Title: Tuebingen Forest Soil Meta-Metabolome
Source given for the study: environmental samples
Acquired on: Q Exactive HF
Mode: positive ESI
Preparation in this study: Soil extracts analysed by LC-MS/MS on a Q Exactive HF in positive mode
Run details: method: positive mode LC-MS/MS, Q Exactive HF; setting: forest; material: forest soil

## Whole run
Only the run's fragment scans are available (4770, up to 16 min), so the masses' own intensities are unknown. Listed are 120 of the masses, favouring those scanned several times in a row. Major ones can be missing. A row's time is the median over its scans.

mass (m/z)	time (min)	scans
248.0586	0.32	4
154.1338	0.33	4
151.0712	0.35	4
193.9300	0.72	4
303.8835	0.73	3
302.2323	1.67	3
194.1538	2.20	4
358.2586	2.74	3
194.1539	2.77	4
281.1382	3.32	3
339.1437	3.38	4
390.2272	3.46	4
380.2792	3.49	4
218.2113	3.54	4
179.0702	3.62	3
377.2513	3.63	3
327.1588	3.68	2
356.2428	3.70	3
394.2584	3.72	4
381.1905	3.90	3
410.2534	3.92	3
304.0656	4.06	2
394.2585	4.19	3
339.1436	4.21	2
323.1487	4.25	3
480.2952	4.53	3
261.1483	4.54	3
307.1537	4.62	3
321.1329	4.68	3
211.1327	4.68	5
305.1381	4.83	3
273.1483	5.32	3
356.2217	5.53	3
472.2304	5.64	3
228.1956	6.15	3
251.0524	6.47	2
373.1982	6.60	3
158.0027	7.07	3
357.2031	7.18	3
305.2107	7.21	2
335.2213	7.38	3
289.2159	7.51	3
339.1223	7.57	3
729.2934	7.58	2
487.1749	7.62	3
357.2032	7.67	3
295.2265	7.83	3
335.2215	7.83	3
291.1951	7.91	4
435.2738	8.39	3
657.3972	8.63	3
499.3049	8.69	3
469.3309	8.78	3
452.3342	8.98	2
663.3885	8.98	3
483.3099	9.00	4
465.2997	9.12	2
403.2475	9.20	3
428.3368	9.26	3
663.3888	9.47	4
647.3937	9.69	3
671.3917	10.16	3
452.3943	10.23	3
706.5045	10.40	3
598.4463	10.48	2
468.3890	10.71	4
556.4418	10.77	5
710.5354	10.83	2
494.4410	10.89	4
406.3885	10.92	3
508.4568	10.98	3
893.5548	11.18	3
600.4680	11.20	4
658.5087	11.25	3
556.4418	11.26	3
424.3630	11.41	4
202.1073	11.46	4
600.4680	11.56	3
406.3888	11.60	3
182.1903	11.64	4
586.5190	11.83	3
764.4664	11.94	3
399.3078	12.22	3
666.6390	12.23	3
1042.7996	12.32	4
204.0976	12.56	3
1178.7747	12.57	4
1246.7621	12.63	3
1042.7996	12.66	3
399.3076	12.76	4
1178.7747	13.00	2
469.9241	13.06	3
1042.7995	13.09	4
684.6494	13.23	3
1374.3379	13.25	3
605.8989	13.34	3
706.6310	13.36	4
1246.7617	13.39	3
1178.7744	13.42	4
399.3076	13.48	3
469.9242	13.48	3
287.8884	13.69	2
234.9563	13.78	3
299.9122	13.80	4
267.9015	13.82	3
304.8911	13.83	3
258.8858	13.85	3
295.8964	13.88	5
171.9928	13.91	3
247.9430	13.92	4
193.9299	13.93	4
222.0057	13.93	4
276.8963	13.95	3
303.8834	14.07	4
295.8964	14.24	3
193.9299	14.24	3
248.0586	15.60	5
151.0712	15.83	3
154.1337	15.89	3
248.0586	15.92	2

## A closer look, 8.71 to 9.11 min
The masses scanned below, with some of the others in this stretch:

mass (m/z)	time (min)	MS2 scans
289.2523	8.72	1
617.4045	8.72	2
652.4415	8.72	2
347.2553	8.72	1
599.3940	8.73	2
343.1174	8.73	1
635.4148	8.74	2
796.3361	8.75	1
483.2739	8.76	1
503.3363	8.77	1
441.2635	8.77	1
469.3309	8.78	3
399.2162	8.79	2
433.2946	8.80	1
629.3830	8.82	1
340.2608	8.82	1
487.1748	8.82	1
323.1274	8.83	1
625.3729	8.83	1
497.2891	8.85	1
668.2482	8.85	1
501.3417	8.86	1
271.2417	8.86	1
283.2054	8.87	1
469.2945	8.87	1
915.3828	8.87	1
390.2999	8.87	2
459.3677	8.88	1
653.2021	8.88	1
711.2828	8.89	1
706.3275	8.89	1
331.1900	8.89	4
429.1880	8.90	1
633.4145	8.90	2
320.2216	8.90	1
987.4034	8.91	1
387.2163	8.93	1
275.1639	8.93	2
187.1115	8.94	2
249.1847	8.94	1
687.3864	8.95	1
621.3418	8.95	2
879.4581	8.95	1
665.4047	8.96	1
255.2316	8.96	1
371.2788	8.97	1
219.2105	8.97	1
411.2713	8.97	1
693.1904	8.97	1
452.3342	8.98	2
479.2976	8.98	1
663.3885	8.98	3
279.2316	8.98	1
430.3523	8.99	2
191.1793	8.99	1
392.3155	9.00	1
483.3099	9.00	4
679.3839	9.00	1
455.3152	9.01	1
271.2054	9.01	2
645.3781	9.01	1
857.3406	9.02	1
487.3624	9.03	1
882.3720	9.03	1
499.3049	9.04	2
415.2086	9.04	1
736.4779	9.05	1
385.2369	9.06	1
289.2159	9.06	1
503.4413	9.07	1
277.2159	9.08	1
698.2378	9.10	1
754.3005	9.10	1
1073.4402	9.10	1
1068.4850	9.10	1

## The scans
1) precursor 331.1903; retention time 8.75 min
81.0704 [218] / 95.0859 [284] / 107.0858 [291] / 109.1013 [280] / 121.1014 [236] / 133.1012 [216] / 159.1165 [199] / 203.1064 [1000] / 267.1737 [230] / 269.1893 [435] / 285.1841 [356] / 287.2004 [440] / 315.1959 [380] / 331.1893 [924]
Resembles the [M+H]+ spectrum of 9-hydroxy-1,4a-dimethyl-7-propan-2-yl-2,3,4,9,10,10a-hexahydrophenanthrene-1-carboxylic acid (CC(C)c1ccc2c(c1)C(O)CC1C(C)(C(=O)O)CCCC21C, m/z 317.2111); the precursor differs by +O -H2. Likely C20H26O4, observed as [M+H]+. The scaffold is a hypothesis.
Assigned peaks:
331.1893 precursor
285.1841 C19H25O2+
269.1893 C19H25O+
267.1737 C19H23O+
203.1064 C13H15O2+
109.1013 C8H13+
107.0858 C8H11+
95.0859 C7H11+
81.0704 C6H9+

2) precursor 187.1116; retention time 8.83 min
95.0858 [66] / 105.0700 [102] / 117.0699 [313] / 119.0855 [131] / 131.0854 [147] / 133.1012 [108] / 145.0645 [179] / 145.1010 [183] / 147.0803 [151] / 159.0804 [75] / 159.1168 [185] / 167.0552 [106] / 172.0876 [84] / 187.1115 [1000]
Ion formula C13H15O+; adduct and structure open. Possibly formed in the source.
Assigned peaks:
187.1115 precursor
172.0876 C12H12O+•
159.0804 C11H11O+
147.0803 C10H11O+
145.0645 C10H9O+
119.0855 C9H11+
117.0699 C9H9+
105.0700 C8H9+
95.0858 C7H11+

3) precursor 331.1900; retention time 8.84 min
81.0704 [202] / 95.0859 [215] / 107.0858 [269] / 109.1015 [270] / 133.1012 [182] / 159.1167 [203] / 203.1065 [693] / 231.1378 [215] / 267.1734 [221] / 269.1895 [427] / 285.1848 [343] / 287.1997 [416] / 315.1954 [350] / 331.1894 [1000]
Ion formula C20H27O4+; adduct and structure open.
Assigned peaks:
331.1894 precursor
287.1997 C19H27O2+
285.1848 C19H25O2+
269.1895 C19H25O+
231.1378 C15H19O2+
203.1065 C13H15O2+
109.1015 C8H13+
107.0858 C8H11+
95.0859 C7H11+
81.0704 C6H9+

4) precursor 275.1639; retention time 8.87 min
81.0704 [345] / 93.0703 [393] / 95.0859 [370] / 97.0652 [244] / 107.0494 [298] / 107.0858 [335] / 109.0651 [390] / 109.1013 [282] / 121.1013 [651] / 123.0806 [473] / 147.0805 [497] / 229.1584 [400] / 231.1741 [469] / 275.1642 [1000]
Ion formula C17H23O3+; adduct and structure open.
Assigned peaks:
275.1642 precursor
231.1741 C16H23O+
229.1584 C16H21O+
147.0805 C10H11O+
123.0806 C8H11O+
109.1013 C8H13+
109.0651 C7H9O+
107.0858 C8H11+
107.0494 C7H7O+
97.0652 C6H9O+
95.0859 C7H11+
93.0703 C7H9+
81.0704 C6H9+
Candidates for C17H22O3 [M+H]+, with the chance of each:
Podocarpic acid, CC1(C(=O)O)CCCC2(C)c3cc(O)ccc3CCC12 (14%)
C=C1CCCC2(C)Cc3occ(C)c3C(OC(C)=O)C12 (6%)
other (80%)

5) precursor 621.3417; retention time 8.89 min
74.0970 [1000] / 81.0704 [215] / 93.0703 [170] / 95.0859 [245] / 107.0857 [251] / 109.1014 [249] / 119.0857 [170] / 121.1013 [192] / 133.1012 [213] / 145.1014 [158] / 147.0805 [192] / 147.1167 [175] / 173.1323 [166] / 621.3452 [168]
Fragments with one fitting formula: 119.0857 C9H11+, 109.1014 C8H13+, 107.0857 C8H11+, 95.0859 C7H11+, 93.0703 C7H9+. Formula: undetermined. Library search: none.

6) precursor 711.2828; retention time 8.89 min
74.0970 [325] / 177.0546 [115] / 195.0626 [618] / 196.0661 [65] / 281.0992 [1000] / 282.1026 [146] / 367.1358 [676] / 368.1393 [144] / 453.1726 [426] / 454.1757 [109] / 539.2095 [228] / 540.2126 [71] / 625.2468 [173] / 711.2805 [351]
Ion formula C32H48NaO16+; adduct and structure open.
Assigned peaks:
711.2805 precursor
625.2468 C28H42NaO14+
539.2095 C24H36NaO12+
453.1726 C20H30NaO10+
367.1358 C16H24NaO8+
281.0992 C12H18NaO6+
195.0626 C8H12NaO4+
177.0546 C10H9O3+

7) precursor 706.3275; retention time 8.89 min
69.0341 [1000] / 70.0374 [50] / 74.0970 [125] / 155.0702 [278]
Tentatively CC1CC(=O)OC(C)CC(=O)OC(C)CC(=O)OC(C)CC(=O)OC(C)CC(=O)OC(C)CC(=O)OC(C)CC(=O)OC(C)CC(=O)O1 (C32H48O16, [M+NH4]+).
Assigned peaks:
155.0702 C8H11O3+
69.0341 C4H5O+
Candidates for C32H48O16 [M+NH4]+, with the chance of each:
CC1CC(=O)OC(C)CC(=O)OC(C)CC(=O)OC(C)CC(=O)OC(C)CC(=O)OC(C)CC(=O)OC(C)CC(=O)OC(C)CC(=O)O1 (63%)
other (37%)

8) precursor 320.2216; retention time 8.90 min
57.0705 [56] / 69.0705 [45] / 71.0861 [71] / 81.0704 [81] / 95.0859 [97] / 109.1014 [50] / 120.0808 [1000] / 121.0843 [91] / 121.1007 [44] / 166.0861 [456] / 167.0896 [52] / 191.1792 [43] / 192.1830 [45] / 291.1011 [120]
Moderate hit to Phe-C10:0, CCCCCCCCCC(=O)NC(Cc1ccccc1)C(=O)O; C19H29NO3 as [M+H]+. The formula is firmer than the structure.
Assigned peaks:
166.0861 C9H12NO2+
120.0808 C8H10N+
95.0859 C7H11+
81.0704 C6H9+
71.0861 C5H11+
69.0705 C5H9+
57.0705 C4H9+

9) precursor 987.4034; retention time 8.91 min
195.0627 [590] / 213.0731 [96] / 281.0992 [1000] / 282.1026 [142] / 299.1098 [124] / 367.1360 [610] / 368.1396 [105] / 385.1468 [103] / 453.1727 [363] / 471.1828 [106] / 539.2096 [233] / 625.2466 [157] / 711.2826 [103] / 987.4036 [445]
Ion C44H68NaO23+, likely [M+Na]+ of C44H68O23; structure open. Class: Carboxylic acids and derivatives.
Assigned peaks:
987.4036 precursor
711.2826 C32H48NaO16+
625.2466 C28H42NaO14+
471.1828 C20H32NaO11+
453.1727 C20H30NaO10+
385.1468 C16H26NaO9+
367.1360 C16H24NaO8+
299.1098 C12H20NaO7+
281.0992 C12H18NaO6+
213.0731 C8H14NaO5+
195.0627 C8H12NaO4+
Candidates for C44H68O23 [M+Na]+, with the chance of each:
CC(O)CC(=O)OC(C)CC(=O)OC(C)CC(=O)OC(C)CC(=O)OC(C)CC(=O)OC(C)CC(=O)OC(C)CC(=O)OC(C)CC(=O)OC(C)CC(=O)OC(C)CC(=O)OC(C)CC(=O)O (in silico) (22%)
other (78%)

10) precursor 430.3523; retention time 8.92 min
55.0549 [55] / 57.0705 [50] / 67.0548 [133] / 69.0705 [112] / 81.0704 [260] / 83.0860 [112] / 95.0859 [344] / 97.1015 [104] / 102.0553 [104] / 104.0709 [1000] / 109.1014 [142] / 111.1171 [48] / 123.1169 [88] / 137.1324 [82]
Ion C24H48NO5+, likely [M+H]+ of C24H47NO5; structure open.
Assigned peaks:
137.1324 C10H17+
123.1169 C9H15+
111.1171 C8H15+
109.1014 C8H13+
104.0709 C4H10NO2+
102.0553 C4H8NO2+
97.1015 C7H13+
95.0859 C7H11+
83.0860 C6H11+
81.0704 C6H9+
69.0705 C5H9+
67.0548 C5H7+
57.0705 C4H9+
55.0549 C4H7+

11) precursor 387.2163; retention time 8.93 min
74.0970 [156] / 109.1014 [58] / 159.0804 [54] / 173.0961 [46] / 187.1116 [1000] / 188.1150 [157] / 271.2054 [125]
Ion C23H31O5+, likely [M+H]+ of C23H30O5; structure open. Class: Prenol lipids.
Assigned peaks:
271.2054 C19H27O+
187.1116 C13H15O+
173.0961 C12H13O+
159.0804 C11H11O+
109.1014 C8H13+

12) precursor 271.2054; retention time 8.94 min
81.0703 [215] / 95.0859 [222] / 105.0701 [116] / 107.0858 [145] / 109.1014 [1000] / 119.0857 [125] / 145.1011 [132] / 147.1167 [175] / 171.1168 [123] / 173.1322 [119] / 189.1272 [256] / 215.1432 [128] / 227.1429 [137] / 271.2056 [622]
Ion formula C19H27O+; adduct and structure open.
Assigned peaks:
271.2056 precursor
227.1429 C16H19O+
215.1432 C15H19O+
189.1272 C13H17O+
119.0857 C9H11+
109.1014 C8H13+
107.0858 C8H11+
105.0701 C8H9+
95.0859 C7H11+
81.0703 C6H9+

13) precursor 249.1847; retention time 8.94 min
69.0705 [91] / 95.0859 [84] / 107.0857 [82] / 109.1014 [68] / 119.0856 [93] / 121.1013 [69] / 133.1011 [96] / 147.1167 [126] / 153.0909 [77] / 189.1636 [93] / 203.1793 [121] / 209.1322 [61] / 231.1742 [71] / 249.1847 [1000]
Ion formula C16H25O2+; adduct and structure open.
Assigned peaks:
249.1847 precursor
231.1742 C16H23O+
203.1793 C15H23+
189.1636 C14H21+
153.0909 C9H13O2+
119.0856 C9H11+
109.1014 C8H13+
107.0857 C8H11+
95.0859 C7H11+
69.0705 C5H9+

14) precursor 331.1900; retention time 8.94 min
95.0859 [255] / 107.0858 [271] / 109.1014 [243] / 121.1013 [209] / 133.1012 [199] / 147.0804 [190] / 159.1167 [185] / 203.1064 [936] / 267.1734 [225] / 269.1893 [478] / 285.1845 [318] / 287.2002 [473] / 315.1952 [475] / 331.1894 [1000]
Ion formula C20H27O4+; adduct and structure open.
Assigned peaks:
331.1894 precursor
287.2002 C19H27O2+
285.1845 C19H25O2+
269.1893 C19H25O+
203.1064 C13H15O2+
147.0804 C10H11O+
109.1014 C8H13+
107.0858 C8H11+
95.0859 C7H11+

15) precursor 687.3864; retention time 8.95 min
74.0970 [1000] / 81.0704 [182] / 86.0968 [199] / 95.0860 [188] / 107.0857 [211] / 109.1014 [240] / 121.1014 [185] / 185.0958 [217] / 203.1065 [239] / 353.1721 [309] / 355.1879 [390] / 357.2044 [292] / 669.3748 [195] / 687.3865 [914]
Fragments with one fitting formula: 109.1014 C8H13+, 107.0857 C8H11+, 95.0860 C7H11+, 86.0968 C5H12N+, 81.0704 C6H9+. Possible markers: 86.0968 (leucine or isoleucine immonium). Formula: undetermined. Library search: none.

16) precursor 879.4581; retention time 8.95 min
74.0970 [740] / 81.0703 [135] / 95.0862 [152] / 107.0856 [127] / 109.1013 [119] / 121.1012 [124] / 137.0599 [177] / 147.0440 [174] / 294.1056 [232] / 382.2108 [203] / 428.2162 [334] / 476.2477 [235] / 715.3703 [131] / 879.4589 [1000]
Fragments with one fitting formula: 137.0599 C8H9O2+, 109.1013 C8H13+, 107.0856 C8H11+, 81.0703 C6H9+. Formula: undetermined. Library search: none.

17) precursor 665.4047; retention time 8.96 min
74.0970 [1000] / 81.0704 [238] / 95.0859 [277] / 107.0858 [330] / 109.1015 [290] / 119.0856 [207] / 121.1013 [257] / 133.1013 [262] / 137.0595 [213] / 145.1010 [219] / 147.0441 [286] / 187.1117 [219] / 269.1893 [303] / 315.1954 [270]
Fragments with one fitting formula: 119.0856 C9H11+, 109.1015 C8H13+, 107.0858 C8H11+, 95.0859 C7H11+. Formula: undetermined. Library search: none.

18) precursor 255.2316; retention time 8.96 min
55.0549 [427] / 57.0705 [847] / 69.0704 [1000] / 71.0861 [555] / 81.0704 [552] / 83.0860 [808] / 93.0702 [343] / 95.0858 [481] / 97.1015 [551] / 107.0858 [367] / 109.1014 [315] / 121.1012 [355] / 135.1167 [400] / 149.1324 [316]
Ion formula C16H31O2+; adduct and structure open.
Assigned peaks:
109.1014 C8H13+
107.0858 C8H11+
97.1015 C7H13+
95.0858 C7H11+
93.0702 C7H9+
83.0860 C6H11+
81.0704 C6H9+
71.0861 C5H11+
69.0704 C5H9+
57.0705 C4H9+
55.0549 C4H7+

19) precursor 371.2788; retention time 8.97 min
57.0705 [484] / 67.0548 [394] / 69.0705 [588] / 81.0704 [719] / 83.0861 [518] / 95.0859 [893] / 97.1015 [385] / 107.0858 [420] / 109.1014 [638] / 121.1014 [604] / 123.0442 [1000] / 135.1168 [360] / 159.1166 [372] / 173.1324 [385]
Ion formula probably C21H39O5+.
Assigned peaks:
123.0442 C7H7O2+
109.1014 C8H13+
107.0858 C8H11+
97.1015 C7H13+
95.0859 C7H11+
83.0861 C6H11+
81.0704 C6H9+
69.0705 C5H9+
67.0548 C5H7+
57.0705 C4H9+

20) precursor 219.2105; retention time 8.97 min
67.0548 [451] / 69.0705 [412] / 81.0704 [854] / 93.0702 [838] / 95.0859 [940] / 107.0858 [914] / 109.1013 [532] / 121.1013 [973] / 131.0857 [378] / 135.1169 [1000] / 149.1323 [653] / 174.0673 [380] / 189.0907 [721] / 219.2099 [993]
Ion formula C16H27+; adduct and structure open.
Assigned peaks:
219.2099 precursor
149.1323 C11H17+
109.1013 C8H13+
107.0858 C8H11+
95.0859 C7H11+
93.0702 C7H9+
81.0704 C6H9+
69.0705 C5H9+
67.0548 C5H7+

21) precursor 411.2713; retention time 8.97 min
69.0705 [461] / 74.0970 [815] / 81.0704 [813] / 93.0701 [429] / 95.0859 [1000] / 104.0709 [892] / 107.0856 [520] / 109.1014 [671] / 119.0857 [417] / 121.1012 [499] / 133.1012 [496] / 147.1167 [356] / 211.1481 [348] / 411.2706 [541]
Fragments with one fitting formula: 119.0857 C9H11+, 109.1014 C8H13+, 107.0856 C8H11+, 104.0709 C4H10NO2+, 95.0859 C7H11+, 93.0701 C7H9+. Formula: undetermined. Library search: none.

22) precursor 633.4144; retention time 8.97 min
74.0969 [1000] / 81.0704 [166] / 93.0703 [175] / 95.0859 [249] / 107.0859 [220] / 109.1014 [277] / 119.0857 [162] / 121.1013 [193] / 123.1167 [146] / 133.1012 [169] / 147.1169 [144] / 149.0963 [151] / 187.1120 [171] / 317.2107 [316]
Ion formula probably C40H57O6+.
Assigned peaks:
317.2107 C20H29O3+
187.1120 C13H15O+
123.1167 C9H15+
119.0857 C9H11+
109.1014 C8H13+
107.0859 C8H11+
95.0859 C7H11+
93.0703 C7H9+
81.0704 C6H9+

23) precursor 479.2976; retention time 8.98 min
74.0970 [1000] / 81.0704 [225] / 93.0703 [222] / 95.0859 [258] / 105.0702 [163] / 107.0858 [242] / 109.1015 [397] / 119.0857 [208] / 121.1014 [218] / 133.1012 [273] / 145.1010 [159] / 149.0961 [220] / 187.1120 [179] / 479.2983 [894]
Fragments with one fitting formula: 119.0857 C9H11+, 109.1015 C8H13+, 107.0858 C8H11+, 105.0702 C8H9+, 95.0859 C7H11+, 93.0703 C7H9+. Formula: undetermined. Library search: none.

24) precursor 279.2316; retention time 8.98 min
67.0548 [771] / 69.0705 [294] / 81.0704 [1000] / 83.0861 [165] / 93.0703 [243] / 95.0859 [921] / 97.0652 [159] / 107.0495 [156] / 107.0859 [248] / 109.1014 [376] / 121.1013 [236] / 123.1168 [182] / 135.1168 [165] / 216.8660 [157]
Ion formula C18H31O2+; adduct and structure open. Class: Fatty Acyls. Possibly formed in the source.
Assigned peaks:
123.1168 C9H15+
109.1014 C8H13+
107.0859 C8H11+
107.0495 C7H7O+
97.0652 C6H9O+
95.0859 C7H11+
93.0703 C7H9+
83.0861 C6H11+
81.0704 C6H9+
69.0705 C5H9+
67.0548 C5H7+

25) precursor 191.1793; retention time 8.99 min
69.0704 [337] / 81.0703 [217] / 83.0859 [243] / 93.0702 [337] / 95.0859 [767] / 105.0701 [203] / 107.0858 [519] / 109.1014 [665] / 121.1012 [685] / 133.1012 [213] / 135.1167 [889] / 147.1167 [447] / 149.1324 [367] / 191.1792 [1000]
Ion formula C14H23+; adduct and structure open.
Assigned peaks:
191.1792 precursor
149.1324 C11H17+
109.1014 C8H13+
107.0858 C8H11+
105.0701 C8H9+
95.0859 C7H11+
93.0702 C7H9+
83.0859 C6H11+
81.0703 C6H9+
69.0704 C5H9+

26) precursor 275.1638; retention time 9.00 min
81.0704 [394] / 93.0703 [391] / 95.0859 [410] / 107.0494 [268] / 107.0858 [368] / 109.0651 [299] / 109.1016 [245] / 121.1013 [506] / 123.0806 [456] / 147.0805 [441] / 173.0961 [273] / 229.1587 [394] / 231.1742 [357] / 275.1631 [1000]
Ion formula C17H23O3+; adduct and structure open.
Assigned peaks:
275.1631 precursor
231.1742 C16H23O+
229.1587 C16H21O+
173.0961 C12H13O+
147.0805 C10H11O+
123.0806 C8H11O+
109.1016 C8H13+
109.0651 C7H9O+
107.0858 C8H11+
107.0494 C7H7O+
95.0859 C7H11+
93.0703 C7H9+
81.0704 C6H9+

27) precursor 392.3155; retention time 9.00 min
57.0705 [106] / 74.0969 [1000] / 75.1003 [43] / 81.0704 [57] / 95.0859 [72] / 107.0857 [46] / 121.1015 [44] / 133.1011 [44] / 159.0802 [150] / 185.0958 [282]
Ion formula C24H42NO3+; adduct and structure open.
Assigned peaks:
185.0958 C13H13O+
159.0802 C11H11O+
107.0857 C8H11+
95.0859 C7H11+
81.0704 C6H9+
57.0705 C4H9+

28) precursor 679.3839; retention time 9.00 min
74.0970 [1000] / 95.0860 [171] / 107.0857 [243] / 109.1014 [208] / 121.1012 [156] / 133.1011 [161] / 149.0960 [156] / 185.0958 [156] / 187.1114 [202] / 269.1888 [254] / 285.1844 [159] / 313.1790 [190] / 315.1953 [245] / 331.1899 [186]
Fragments with one fitting formula: 109.1014 C8H13+, 107.0857 C8H11+, 95.0860 C7H11+. Formula: undetermined. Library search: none.

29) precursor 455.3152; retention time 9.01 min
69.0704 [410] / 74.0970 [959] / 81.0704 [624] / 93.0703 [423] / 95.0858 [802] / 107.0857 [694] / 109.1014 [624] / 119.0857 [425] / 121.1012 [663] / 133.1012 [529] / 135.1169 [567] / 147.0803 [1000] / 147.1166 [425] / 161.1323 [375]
Ion formula C29H43O4+; adduct and structure open.
Assigned peaks:
161.1323 C12H17+
147.0803 C10H11O+
119.0857 C9H11+
109.1014 C8H13+
107.0857 C8H11+
95.0858 C7H11+
93.0703 C7H9+
81.0704 C6H9+
69.0704 C5H9+

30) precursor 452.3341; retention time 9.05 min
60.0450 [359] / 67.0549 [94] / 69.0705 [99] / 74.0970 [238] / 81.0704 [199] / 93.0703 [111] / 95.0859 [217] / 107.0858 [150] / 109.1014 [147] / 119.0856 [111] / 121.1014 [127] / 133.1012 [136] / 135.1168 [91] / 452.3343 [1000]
Elutes with scan 10, and together they fit one molecule, C24H47NO5, as [M+H]+ there and [M+Na]+ here. That would make the ion C24H47NNaO5+.
Assigned peaks:
452.3343 precursor
119.0856 C9H11+
109.1014 C8H13+
107.0858 C8H11+
95.0859 C7H11+
93.0703 C7H9+
81.0704 C6H9+
74.0970 C4H12N+
69.0705 C5H9+
67.0549 C5H7+
60.0450 C2H6NO+

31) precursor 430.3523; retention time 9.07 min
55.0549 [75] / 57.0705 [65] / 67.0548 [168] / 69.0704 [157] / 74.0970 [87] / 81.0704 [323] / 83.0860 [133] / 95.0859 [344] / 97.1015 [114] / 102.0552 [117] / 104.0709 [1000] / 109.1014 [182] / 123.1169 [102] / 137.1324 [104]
Ion C24H48NO5+, likely [M+H]+ of C24H47NO5; structure open.
Assigned peaks:
137.1324 C10H17+
123.1169 C9H15+
109.1014 C8H13+
104.0709 C4H10NO2+
102.0552 C4H8NO2+
97.1015 C7H13+
95.0859 C7H11+
83.0860 C6H11+
81.0704 C6H9+
74.0970 C4H12N+
69.0704 C5H9+
67.0548 C5H7+
57.0705 C4H9+
55.0549 C4H7+

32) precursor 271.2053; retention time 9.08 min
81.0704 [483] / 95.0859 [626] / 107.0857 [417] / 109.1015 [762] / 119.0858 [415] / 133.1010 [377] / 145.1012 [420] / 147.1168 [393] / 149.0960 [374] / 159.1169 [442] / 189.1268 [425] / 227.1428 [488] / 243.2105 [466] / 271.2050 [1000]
Ion formula C19H27O+; adduct and structure open.
Assigned peaks:
271.2050 precursor
243.2105 C18H27+
227.1428 C16H19O+
189.1268 C13H17O+
119.0858 C9H11+
109.1015 C8H13+
107.0857 C8H11+
95.0859 C7H11+
81.0704 C6H9+

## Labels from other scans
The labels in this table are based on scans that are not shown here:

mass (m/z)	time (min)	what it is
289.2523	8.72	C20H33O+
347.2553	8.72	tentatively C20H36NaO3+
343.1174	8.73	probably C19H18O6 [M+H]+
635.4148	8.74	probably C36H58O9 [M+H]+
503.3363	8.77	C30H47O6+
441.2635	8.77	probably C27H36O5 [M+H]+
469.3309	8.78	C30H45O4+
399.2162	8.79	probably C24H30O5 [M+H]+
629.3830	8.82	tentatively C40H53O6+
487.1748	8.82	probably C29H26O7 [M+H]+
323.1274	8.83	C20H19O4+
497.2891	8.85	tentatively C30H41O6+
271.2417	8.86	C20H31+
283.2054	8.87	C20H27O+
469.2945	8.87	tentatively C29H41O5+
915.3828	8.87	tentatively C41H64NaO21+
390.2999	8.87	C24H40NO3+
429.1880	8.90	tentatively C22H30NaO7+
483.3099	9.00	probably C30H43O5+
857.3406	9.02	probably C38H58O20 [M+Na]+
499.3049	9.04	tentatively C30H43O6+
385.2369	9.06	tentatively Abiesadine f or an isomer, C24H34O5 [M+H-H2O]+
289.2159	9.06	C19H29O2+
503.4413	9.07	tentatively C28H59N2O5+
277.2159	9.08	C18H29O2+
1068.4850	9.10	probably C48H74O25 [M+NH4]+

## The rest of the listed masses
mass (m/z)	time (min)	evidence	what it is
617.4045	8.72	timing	probably [M+H-H2O]+ of the molecule that gives 635.4148 (C36H58O9)
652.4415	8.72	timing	probably [M+NH4]+ of the molecule that gives 635.4148 (C36H58O9)
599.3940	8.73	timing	probably [M+H-2H2O]+ of the molecule that gives 635.4148 (C36H58O9)
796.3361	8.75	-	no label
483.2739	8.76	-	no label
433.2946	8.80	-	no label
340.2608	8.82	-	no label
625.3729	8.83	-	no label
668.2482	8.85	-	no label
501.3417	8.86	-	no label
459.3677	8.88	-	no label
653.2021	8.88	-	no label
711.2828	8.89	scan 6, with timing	probably [M+Na]+ of the molecule that gives 706.3275 (C32H48O16), usually a lab contaminant
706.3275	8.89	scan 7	tentatively CC1CC(=O)OC(C)CC(=O)OC(C)CC(=O)OC(C)CC(=O)OC(C)CC(=O)OC(C)CC(=O)OC(C)CC(=O)OC(C)CC(=O)O1, C32H48O16 [M+NH4]+, usually a lab contaminant
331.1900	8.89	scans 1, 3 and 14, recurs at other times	probably C20H26O4 [M+H]+ (perhaps background, or a peak's tail)
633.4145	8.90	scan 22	tentatively C40H57O6+
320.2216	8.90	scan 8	tentatively Phe-C10:0 or an isomer, C19H29NO3 [M+H]+
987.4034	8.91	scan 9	probably C44H68O23 [M+Na]+
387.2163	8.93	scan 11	probably C23H30O5 [M+H]+
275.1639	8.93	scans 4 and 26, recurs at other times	C17H23O3+ (perhaps background, or a peak's tail)
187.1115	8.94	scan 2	C13H15O+
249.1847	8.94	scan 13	C16H25O2+
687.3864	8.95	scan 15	no label
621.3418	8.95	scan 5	no label
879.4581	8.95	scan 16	no label
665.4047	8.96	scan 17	no label
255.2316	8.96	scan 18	C16H31O2+
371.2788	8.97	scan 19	tentatively C21H39O5+
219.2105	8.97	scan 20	C16H27+
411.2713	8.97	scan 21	no label
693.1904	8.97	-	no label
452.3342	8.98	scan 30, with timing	probably [M+Na]+ of the molecule that gives 430.3523 (C24H47NO5)
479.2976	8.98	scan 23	no label
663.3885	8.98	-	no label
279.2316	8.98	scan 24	C18H31O2+
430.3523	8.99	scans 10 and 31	probably C24H47NO5 [M+H]+
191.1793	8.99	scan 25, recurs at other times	C14H23+ (perhaps background, or a peak's tail)
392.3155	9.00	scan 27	C24H42NO3+
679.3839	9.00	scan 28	no label
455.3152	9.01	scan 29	C29H43O4+
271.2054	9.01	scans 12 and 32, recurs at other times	C19H27O+ (perhaps background, or a peak's tail)
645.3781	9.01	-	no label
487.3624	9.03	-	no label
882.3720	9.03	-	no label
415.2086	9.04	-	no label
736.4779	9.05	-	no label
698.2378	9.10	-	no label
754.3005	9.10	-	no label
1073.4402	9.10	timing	probably [M+Na]+ of the molecule that gives 1068.4850 (C48H74O25)

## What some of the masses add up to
- At 8.74 min, 4 masses probably come from one molecule, C36H58O9: 635.4148 [M+H]+, 652.4415 [M+NH4]+, 617.4045 [M+H-H2O]+ and 599.3940 [M+H-2H2O]+.
- At 8.89 min, 2 masses probably come from one molecule, tentatively CC1CC(=O)OC(C)CC(=O)OC(C)CC(=O)OC(C)CC(=O)OC(C)CC(=O)OC(C)CC(=O)OC(C)CC(=O)OC(C)CC(=O)O1 (C32H48O16), usually a lab contaminant: 706.3275 [M+NH4]+ and 711.2828 [M+Na]+.
- At 8.99 min, 2 masses probably come from one molecule, C24H47NO5: 430.3523 [M+H]+ and 452.3342 [M+Na]+.
- At 9.10 min, 2 masses probably come from one molecule, C48H74O25: 1068.4850 [M+NH4]+ and 1073.4402 [M+Na]+.